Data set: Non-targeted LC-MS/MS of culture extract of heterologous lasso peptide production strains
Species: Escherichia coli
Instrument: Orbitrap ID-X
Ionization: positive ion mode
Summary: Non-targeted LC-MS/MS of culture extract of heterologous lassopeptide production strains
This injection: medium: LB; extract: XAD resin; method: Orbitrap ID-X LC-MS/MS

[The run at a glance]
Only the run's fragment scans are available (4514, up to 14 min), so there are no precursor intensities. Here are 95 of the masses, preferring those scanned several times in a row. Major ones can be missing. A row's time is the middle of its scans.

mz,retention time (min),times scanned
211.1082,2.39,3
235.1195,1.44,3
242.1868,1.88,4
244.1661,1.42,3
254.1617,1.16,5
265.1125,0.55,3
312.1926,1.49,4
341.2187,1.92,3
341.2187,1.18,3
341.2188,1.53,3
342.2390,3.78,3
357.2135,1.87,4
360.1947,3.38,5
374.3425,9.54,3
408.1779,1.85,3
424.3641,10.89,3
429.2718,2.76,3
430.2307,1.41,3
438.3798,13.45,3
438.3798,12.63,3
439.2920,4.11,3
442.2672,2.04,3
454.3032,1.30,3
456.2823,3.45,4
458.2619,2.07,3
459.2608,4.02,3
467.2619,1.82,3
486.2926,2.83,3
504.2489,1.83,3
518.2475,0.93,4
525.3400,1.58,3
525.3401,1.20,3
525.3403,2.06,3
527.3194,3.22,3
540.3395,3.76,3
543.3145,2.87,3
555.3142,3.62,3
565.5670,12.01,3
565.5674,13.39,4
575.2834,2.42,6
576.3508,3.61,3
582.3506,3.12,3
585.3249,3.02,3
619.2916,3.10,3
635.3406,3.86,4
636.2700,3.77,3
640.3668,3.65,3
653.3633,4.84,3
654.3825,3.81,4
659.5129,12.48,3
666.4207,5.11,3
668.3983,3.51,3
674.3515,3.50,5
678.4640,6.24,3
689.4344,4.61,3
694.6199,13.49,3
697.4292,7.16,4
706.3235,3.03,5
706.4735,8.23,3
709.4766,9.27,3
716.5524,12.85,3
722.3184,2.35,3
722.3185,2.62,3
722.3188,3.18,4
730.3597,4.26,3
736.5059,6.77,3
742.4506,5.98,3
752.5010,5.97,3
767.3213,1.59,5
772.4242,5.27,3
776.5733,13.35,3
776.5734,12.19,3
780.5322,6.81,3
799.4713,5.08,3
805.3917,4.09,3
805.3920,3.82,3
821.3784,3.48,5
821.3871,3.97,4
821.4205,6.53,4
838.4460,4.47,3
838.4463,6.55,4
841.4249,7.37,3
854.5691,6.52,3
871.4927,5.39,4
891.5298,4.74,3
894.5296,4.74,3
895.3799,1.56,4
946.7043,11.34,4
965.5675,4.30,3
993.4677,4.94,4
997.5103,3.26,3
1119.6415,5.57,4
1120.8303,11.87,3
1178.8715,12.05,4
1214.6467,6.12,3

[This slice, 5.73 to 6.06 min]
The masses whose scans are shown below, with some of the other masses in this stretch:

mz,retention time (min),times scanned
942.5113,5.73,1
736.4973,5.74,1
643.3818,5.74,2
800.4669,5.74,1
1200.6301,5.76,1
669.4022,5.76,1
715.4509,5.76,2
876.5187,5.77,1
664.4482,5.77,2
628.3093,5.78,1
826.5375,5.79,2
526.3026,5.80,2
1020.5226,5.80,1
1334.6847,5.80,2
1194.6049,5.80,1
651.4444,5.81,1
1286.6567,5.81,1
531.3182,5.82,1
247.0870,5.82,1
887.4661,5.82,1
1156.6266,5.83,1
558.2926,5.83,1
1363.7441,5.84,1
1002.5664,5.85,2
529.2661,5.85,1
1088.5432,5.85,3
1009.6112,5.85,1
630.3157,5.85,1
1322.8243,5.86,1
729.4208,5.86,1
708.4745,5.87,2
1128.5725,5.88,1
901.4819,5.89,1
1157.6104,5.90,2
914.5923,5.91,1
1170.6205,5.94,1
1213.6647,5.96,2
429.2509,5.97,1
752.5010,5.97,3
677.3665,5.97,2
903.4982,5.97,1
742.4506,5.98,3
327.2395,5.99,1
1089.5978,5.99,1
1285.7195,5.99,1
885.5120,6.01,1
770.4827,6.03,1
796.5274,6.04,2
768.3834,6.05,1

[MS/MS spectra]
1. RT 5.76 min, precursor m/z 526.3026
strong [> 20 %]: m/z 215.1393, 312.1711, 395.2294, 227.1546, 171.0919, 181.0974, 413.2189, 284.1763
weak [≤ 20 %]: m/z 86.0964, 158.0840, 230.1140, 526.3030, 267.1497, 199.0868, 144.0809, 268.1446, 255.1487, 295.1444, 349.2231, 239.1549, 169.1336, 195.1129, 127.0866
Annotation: Best ion formula, uncertain: C28H40N5O5+. Confidence 0.68.
Peak assignments: 86.0964 C5H12N+; 127.0866 C6H11N2O+; 144.0809 C10H10N+; 158.0840 C10H10N2+•; 169.1336 C9H17N2O+; 171.0919 C11H11N2+; 181.0974 C9H13N2O2+; 195.1129 C10H15N2O2+; 199.0868 C12H11N2O+; 215.1393 C10H19N2O3+; 227.1546 C15H19N2+; 230.1140 C9H16N3O4+; 239.1549 C16H19N2+; 255.1487 C16H19N2O+; 267.1497 C17H19N2O+; 268.1446 C16H18N3O+; 284.1763 C17H22N3O+; 295.1444 C18H19N2O2+; 312.1711 C18H22N3O2+; 349.2231 C18H29N4O3+; 395.2294 C19H31N4O5+; 413.2189 C22H29N4O4+; 526.3030 C28H40N5O5+ precursor

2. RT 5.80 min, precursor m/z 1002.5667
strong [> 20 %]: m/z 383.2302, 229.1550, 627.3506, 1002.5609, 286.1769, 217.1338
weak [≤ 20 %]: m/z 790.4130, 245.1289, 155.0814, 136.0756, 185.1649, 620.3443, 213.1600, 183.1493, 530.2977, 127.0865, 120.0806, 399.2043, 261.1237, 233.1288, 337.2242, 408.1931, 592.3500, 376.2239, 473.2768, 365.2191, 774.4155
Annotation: Likely formula C52H75N9O11 ([M+H]+, ion C52H76N9O11+). Confidence 0.80.
Peak assignments: 120.0806 C8H10N+; 127.0865 C6H11N2O+; 136.0756 C8H10NO+; 155.0814 C7H11N2O2+; 183.1493 C10H19N2O+; 185.1649 C10H21N2O+; 213.1600 C11H21N2O2+; 217.1338 C13H17N2O+; 229.1550 C11H21N2O3+; 233.1288 C13H17N2O2+; 245.1289 C14H17N2O2+; 261.1237 C14H17N2O3+; 337.2242 C17H29N4O3+; 774.4155 C36H56N9O10+; 1002.5609 C52H76N9O11+ precursor

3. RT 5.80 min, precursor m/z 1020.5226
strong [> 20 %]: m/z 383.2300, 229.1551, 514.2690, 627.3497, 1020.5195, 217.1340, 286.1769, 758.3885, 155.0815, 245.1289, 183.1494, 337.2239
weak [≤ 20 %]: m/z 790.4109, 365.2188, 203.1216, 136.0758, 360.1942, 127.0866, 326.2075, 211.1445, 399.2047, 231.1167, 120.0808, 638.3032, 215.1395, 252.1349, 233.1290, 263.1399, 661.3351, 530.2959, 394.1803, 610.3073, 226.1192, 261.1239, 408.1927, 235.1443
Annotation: Fragments with one fitting formula: 155.0815 C7H11N2O2+, 136.0758 C8H10NO+, 127.0866 C6H11N2O+, 120.0808 C8H10N+.

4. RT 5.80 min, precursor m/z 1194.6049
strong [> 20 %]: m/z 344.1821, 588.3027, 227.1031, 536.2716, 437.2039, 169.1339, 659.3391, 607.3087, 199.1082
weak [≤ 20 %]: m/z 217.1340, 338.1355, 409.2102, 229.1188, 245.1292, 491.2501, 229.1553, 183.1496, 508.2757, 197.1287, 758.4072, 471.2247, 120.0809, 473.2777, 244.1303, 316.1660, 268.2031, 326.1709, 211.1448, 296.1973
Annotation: Fragments with one fitting formula: 169.1339 C9H17N2O+, 120.0809 C8H10N+.

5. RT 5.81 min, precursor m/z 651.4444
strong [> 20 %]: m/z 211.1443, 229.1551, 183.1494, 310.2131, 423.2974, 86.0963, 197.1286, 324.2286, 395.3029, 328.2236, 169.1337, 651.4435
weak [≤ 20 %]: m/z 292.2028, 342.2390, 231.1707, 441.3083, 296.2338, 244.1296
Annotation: Likely formula C33H58N6O7 ([M+H]+, ion C33H59N6O7+). Confidence 0.98.
Peak assignments: 86.0963 C5H12N+; 169.1337 C9H17N2O+; 183.1494 C10H19N2O+; 197.1286 C10H17N2O2+; 211.1443 C11H19N2O2+; 229.1551 C11H21N2O3+; 231.1707 C11H23N2O3+; 244.1296 C10H18N3O4+; 292.2028 C16H26N3O2+; 296.2338 C16H30N3O2+; 310.2131 C16H28N3O3+; 324.2286 C17H30N3O3+; 328.2236 C16H30N3O4+; 342.2390 C17H32N3O4+; 395.3029 C21H39N4O3+; 423.2974 C22H39N4O4+; 441.3083 C22H41N4O5+; 651.4435 C33H59N6O7+ precursor

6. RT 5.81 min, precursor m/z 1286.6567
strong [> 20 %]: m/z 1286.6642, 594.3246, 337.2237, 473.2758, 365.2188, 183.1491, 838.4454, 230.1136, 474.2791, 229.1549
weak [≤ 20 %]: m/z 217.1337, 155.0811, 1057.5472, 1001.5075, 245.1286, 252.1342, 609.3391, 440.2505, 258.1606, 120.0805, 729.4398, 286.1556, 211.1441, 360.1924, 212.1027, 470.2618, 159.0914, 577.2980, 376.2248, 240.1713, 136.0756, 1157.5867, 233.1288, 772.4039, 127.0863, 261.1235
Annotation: Fragments with one fitting formula: 159.0914 C10H11N2+, 120.0805 C8H10N+.

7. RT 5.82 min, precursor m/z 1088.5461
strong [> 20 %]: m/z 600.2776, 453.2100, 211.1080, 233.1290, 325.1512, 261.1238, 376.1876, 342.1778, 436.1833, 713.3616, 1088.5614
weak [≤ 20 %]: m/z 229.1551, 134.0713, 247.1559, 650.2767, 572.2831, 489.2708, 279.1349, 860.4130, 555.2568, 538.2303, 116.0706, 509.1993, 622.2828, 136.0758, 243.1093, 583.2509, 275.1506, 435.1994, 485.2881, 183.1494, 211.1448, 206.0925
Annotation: Best ion formula, uncertain: C53H74N11O14+. Confidence 0.51.
Peak assignments: 116.0706 C5H10NO2+; 134.0713 C7H8N3+; 136.0758 C8H10NO+; 183.1494 C10H19N2O+; 206.0925 C10H12N3O2+; 211.1080 C10H15N2O3+; 211.1448 C11H19N2O2+; 229.1551 C11H21N2O3+; 233.1290 C13H17N2O2+; 247.1559 C13H19N4O+; 261.1238 C14H17N2O3+; 275.1506 C14H19N4O2+

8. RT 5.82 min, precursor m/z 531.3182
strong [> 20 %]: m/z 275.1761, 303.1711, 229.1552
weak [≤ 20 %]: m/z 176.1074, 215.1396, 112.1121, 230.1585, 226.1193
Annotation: Best ion formula, uncertain: C28H43N4O6+. Confidence 0.73.
Structure candidates for C28H42N4O6 [M+H]+, most likely first: CC(=CO)C(=O)C(CC(C)C)NC(=O)CNC(=O)C(CC(C)C)NC(=O)C(CCc1ccccc1)NC=O: 11%; CCC(C)C(NC(=O)C(CCc1ccccc1)NC=O)C(=O)NCC(=O)NC(CC(C)C)C(=O)C1(C)CO1: 7%; something else: 82%
Peak assignments: 112.1121 C7H14N+; 176.1074 C11H14NO+; 215.1396 C10H19N2O3+; 226.1193 C10H16N3O3+; 229.1552 C11H21N2O3+; 275.1761 C16H23N2O2+; 303.1711 C17H23N2O3+

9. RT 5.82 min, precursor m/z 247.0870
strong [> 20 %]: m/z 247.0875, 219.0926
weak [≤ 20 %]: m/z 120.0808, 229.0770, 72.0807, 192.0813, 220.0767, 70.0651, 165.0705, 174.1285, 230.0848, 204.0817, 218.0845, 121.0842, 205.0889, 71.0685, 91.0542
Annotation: Likely formula C16H10N2O ([M+H]+, ion C16H11N2O+). Confidence 0.83.
Structure candidates for C16H10N2O [M+H]+, most likely first: 2-(2-oxo-1H-indol-3-ylidene)-2-phenylacetonitrile, N#CC(=C1C(=O)Nc2ccccc21)c1ccccc1: 8%; Oc1c2ccccc2c2c3c(cccc13)C=CN=N2: 4%; O=C1Nc2ccccc2C1=C1C=Nc2ccccc21 (in silico): 4%; something else: 84%
Peak assignments: 165.0705 C13H9+; 192.0813 C14H10N+; 204.0817 C15H10N+; 219.0926 C15H11N2+; 220.0767 C15H10NO+; 229.0770 C16H9N2+; 230.0848 C16H10N2+•; 247.0875 C16H11N2O+ precursor

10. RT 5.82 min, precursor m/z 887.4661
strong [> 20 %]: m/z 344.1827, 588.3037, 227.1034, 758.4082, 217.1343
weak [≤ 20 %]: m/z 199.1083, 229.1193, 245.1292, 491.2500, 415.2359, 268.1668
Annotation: Best ion formula, uncertain: C46H63N8O10+. This ion alone may not settle the call. Confidence 0.82.
Peak assignments: 199.1083 C9H15N2O3+; 217.1343 C13H17N2O+; 245.1292 C14H17N2O2+; 588.3037 C29H42N5O8+; 758.4082 C37H56N7O10+

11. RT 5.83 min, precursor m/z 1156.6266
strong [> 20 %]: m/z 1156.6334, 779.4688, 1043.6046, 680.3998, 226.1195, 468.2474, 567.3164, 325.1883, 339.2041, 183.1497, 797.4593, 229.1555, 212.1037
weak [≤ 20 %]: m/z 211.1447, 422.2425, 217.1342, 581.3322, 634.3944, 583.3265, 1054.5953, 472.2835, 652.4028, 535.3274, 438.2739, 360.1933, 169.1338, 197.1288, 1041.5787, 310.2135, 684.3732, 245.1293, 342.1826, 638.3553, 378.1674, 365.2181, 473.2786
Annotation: Fragments with one fitting formula: 169.1338 C9H17N2O+.

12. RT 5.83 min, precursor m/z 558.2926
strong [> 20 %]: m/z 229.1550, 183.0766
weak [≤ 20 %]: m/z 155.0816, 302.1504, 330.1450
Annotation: Likely formula C28H39N5O7 ([M+H]+, ion C28H40N5O7+). Confidence 0.97. Likely class: Polypeptides.
Structure candidates for C28H39N5O7 [M+H]+, most likely first: CCC(C)C(NC(=O)C1CCCN1C(=O)C(Cc1ccccc1)NC(=O)C(C)NC(=O)C1CCC(=O)N1)C(=O)O (in silico): 10%; CC(C)CC(NC(=O)C1CCCN1C(=O)C(Cc1ccccc1)NC(=O)C(C)NC(=O)C1CCC(=O)N1)C(=O)O (in silico): 6%; something else: 84%
Peak assignments: 155.0816 C7H11N2O2+; 183.0766 C8H11N2O3+; 229.1550 C11H21N2O3+; 302.1504 C16H20N3O3+; 330.1450 C17H20N3O4+

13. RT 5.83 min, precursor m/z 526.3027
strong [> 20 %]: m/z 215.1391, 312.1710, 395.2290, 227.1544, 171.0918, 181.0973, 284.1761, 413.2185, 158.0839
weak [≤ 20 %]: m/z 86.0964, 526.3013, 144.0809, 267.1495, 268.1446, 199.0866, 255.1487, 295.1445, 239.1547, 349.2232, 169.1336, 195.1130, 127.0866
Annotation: Best ion formula, uncertain: C28H40N5O5+. Confidence 0.68.
Peak assignments: 86.0964 C5H12N+; 127.0866 C6H11N2O+; 144.0809 C10H10N+; 158.0839 C10H10N2+•; 169.1336 C9H17N2O+; 171.0918 C11H11N2+; 181.0973 C9H13N2O2+; 195.1130 C10H15N2O2+; 199.0866 C12H11N2O+; 215.1391 C10H19N2O3+; 227.1544 C15H19N2+; 239.1547 C16H19N2+; 255.1487 C16H19N2O+; 267.1495 C17H19N2O+; 268.1446 C16H18N3O+; 284.1761 C17H22N3O+; 295.1445 C18H19N2O2+; 312.1710 C18H22N3O2+; 349.2232 C18H29N4O3+; 395.2290 C19H31N4O5+; 413.2185 C22H29N4O4+; 526.3013 C28H40N5O5+ precursor

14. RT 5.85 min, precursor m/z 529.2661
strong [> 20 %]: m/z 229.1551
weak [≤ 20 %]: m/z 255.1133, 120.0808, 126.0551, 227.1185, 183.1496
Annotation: Ion formula C27H37N4O7+; adduct and structure open. Confidence 0.98.
Peak assignments: 120.0808 C8H10N+; 126.0551 C6H8NO2+; 183.1496 C10H19N2O+; 227.1185 C14H15N2O+; 229.1551 C11H21N2O3+; 255.1133 C15H15N2O2+

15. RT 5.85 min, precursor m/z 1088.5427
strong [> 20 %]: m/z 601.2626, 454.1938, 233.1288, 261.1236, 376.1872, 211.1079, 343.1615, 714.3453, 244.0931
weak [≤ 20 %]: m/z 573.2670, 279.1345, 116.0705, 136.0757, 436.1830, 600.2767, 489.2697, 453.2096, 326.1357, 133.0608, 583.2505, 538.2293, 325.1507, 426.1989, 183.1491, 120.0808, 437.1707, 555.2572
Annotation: Fragments with one fitting formula: 136.0757 C8H10NO+, 116.0705 C5H10NO2+.

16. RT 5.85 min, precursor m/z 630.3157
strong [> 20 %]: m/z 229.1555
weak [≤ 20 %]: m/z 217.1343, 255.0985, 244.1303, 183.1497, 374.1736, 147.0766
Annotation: Likely formula C31H43N5O9 ([M+H]+, ion C31H44N5O9+). Confidence 0.97.
Peak assignments: 147.0766 C5H11N2O3+; 183.1497 C10H19N2O+; 217.1343 C13H17N2O+; 229.1555 C11H21N2O3+; 244.1303 C10H18N3O4+; 255.0985 C11H15N2O5+

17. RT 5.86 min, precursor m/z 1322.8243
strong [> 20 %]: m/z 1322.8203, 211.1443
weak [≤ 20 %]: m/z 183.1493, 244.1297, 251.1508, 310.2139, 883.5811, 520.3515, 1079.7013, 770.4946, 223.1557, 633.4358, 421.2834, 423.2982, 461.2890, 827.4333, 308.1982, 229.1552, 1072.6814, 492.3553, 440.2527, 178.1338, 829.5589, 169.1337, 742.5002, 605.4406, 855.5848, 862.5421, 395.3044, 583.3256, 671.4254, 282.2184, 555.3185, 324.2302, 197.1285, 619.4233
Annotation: Fragments with one fitting formula: 169.1337 C9H17N2O+.

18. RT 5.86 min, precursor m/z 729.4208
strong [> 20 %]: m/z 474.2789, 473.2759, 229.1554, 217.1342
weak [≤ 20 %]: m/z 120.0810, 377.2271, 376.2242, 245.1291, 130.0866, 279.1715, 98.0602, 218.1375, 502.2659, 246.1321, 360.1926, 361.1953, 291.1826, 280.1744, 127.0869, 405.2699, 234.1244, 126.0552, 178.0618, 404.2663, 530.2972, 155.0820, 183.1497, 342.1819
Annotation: Likely formula C37H56N6O9 ([M+H]+, ion C37H57N6O9+). Confidence 0.87. Likely class: Polypeptides. This scan alone may not settle the call.
Peak assignments: 98.0602 C5H8NO+; 120.0810 C8H10N+; 126.0552 C6H8NO2+; 127.0869 C6H11N2O+; 130.0866 C6H12NO2+; 155.0820 C7H11N2O2+; 178.0618 C8H8N3O2+; 183.1497 C10H19N2O+; 217.1342 C13H17N2O+; 229.1554 C11H21N2O3+; 234.1244 C12H16N3O2+; 245.1291 C14H17N2O2+; 279.1715 C15H23N2O3+; 291.1826 C15H23N4O2+; 342.1819 C19H24N3O3+; 360.1926 C19H26N3O4+; 361.1953 C28H25+; 376.2242 C20H30N3O4+; 405.2699 C18H37N4O6+; 474.2789 C34H36NO+; 502.2659 C25H36N5O6+; 530.2972 C27H40N5O6+

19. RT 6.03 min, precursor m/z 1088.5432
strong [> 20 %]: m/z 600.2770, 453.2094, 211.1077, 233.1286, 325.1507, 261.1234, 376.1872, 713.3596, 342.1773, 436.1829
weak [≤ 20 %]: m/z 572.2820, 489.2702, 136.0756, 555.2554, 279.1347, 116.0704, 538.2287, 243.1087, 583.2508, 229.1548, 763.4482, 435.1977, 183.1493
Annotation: Best ion formula, uncertain: C53H74N11O14+. Confidence 0.51.
Peak assignments: 116.0704 C5H10NO2+; 136.0756 C8H10NO+; 183.1493 C10H19N2O+; 211.1077 C10H15N2O3+; 229.1548 C11H21N2O3+; 233.1286 C13H17N2O2+; 261.1234 C14H17N2O3+

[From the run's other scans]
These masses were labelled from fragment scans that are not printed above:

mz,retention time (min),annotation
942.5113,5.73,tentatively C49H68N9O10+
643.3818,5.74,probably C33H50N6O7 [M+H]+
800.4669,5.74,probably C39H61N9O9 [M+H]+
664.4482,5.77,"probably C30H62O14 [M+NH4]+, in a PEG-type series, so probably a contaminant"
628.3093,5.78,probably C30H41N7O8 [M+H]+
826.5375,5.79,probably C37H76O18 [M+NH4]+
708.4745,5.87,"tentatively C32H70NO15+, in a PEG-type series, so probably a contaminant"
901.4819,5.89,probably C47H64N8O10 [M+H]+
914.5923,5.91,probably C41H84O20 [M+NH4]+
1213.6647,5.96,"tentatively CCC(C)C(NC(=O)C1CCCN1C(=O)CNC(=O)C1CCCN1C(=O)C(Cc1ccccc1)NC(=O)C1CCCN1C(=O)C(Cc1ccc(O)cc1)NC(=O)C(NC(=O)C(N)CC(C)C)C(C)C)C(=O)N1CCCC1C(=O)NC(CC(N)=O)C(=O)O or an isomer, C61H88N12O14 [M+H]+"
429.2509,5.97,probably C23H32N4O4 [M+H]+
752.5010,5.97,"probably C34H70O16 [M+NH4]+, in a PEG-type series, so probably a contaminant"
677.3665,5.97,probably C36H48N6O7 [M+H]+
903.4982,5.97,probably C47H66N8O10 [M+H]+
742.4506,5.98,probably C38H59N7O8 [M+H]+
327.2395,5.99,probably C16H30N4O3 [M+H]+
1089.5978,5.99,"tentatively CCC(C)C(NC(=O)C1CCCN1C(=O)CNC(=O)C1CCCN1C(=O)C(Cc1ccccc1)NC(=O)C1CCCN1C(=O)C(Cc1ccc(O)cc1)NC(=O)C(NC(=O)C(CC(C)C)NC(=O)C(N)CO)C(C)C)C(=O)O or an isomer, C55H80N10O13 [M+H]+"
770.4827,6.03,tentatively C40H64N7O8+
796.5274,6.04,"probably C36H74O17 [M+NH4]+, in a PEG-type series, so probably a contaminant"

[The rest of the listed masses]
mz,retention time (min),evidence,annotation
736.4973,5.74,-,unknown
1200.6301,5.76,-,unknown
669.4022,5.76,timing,"probably [M+Na]+ of the molecule that gives 664.4482 (C30H62O14), in a PEG-type series, so probably a contaminant"
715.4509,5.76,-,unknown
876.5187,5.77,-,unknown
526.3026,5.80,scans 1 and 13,tentatively C28H40N5O5+
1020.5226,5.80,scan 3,unknown
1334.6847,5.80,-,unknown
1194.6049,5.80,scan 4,unknown
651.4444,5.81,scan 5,probably C33H58N6O7 [M+H]+
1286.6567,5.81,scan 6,unknown
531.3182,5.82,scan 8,tentatively C28H43N4O6+
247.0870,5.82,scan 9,probably C16H10N2O [M+H]+
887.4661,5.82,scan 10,tentatively C46H63N8O10+
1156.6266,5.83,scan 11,unknown
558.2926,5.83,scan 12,probably C28H39N5O7 [M+H]+
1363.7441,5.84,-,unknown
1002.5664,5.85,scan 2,probably C52H75N9O11 [M+H]+
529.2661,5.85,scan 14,C27H37N4O7+
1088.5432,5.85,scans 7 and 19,tentatively C53H74N11O14+
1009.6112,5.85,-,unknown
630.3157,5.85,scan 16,probably C31H43N5O9 [M+H]+
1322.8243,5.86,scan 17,unknown
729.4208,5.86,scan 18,probably C37H56N6O9 [M+H]+
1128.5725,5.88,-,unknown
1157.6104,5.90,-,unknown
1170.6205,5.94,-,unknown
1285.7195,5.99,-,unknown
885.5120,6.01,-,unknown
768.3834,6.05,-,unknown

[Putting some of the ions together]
- At 5.77 min, 2 masses probably come from one molecule, C30H62O14, in a PEG-type series, so probably a contaminant: 664.4482 [M+NH4]+ and 669.4022 [M+Na]+.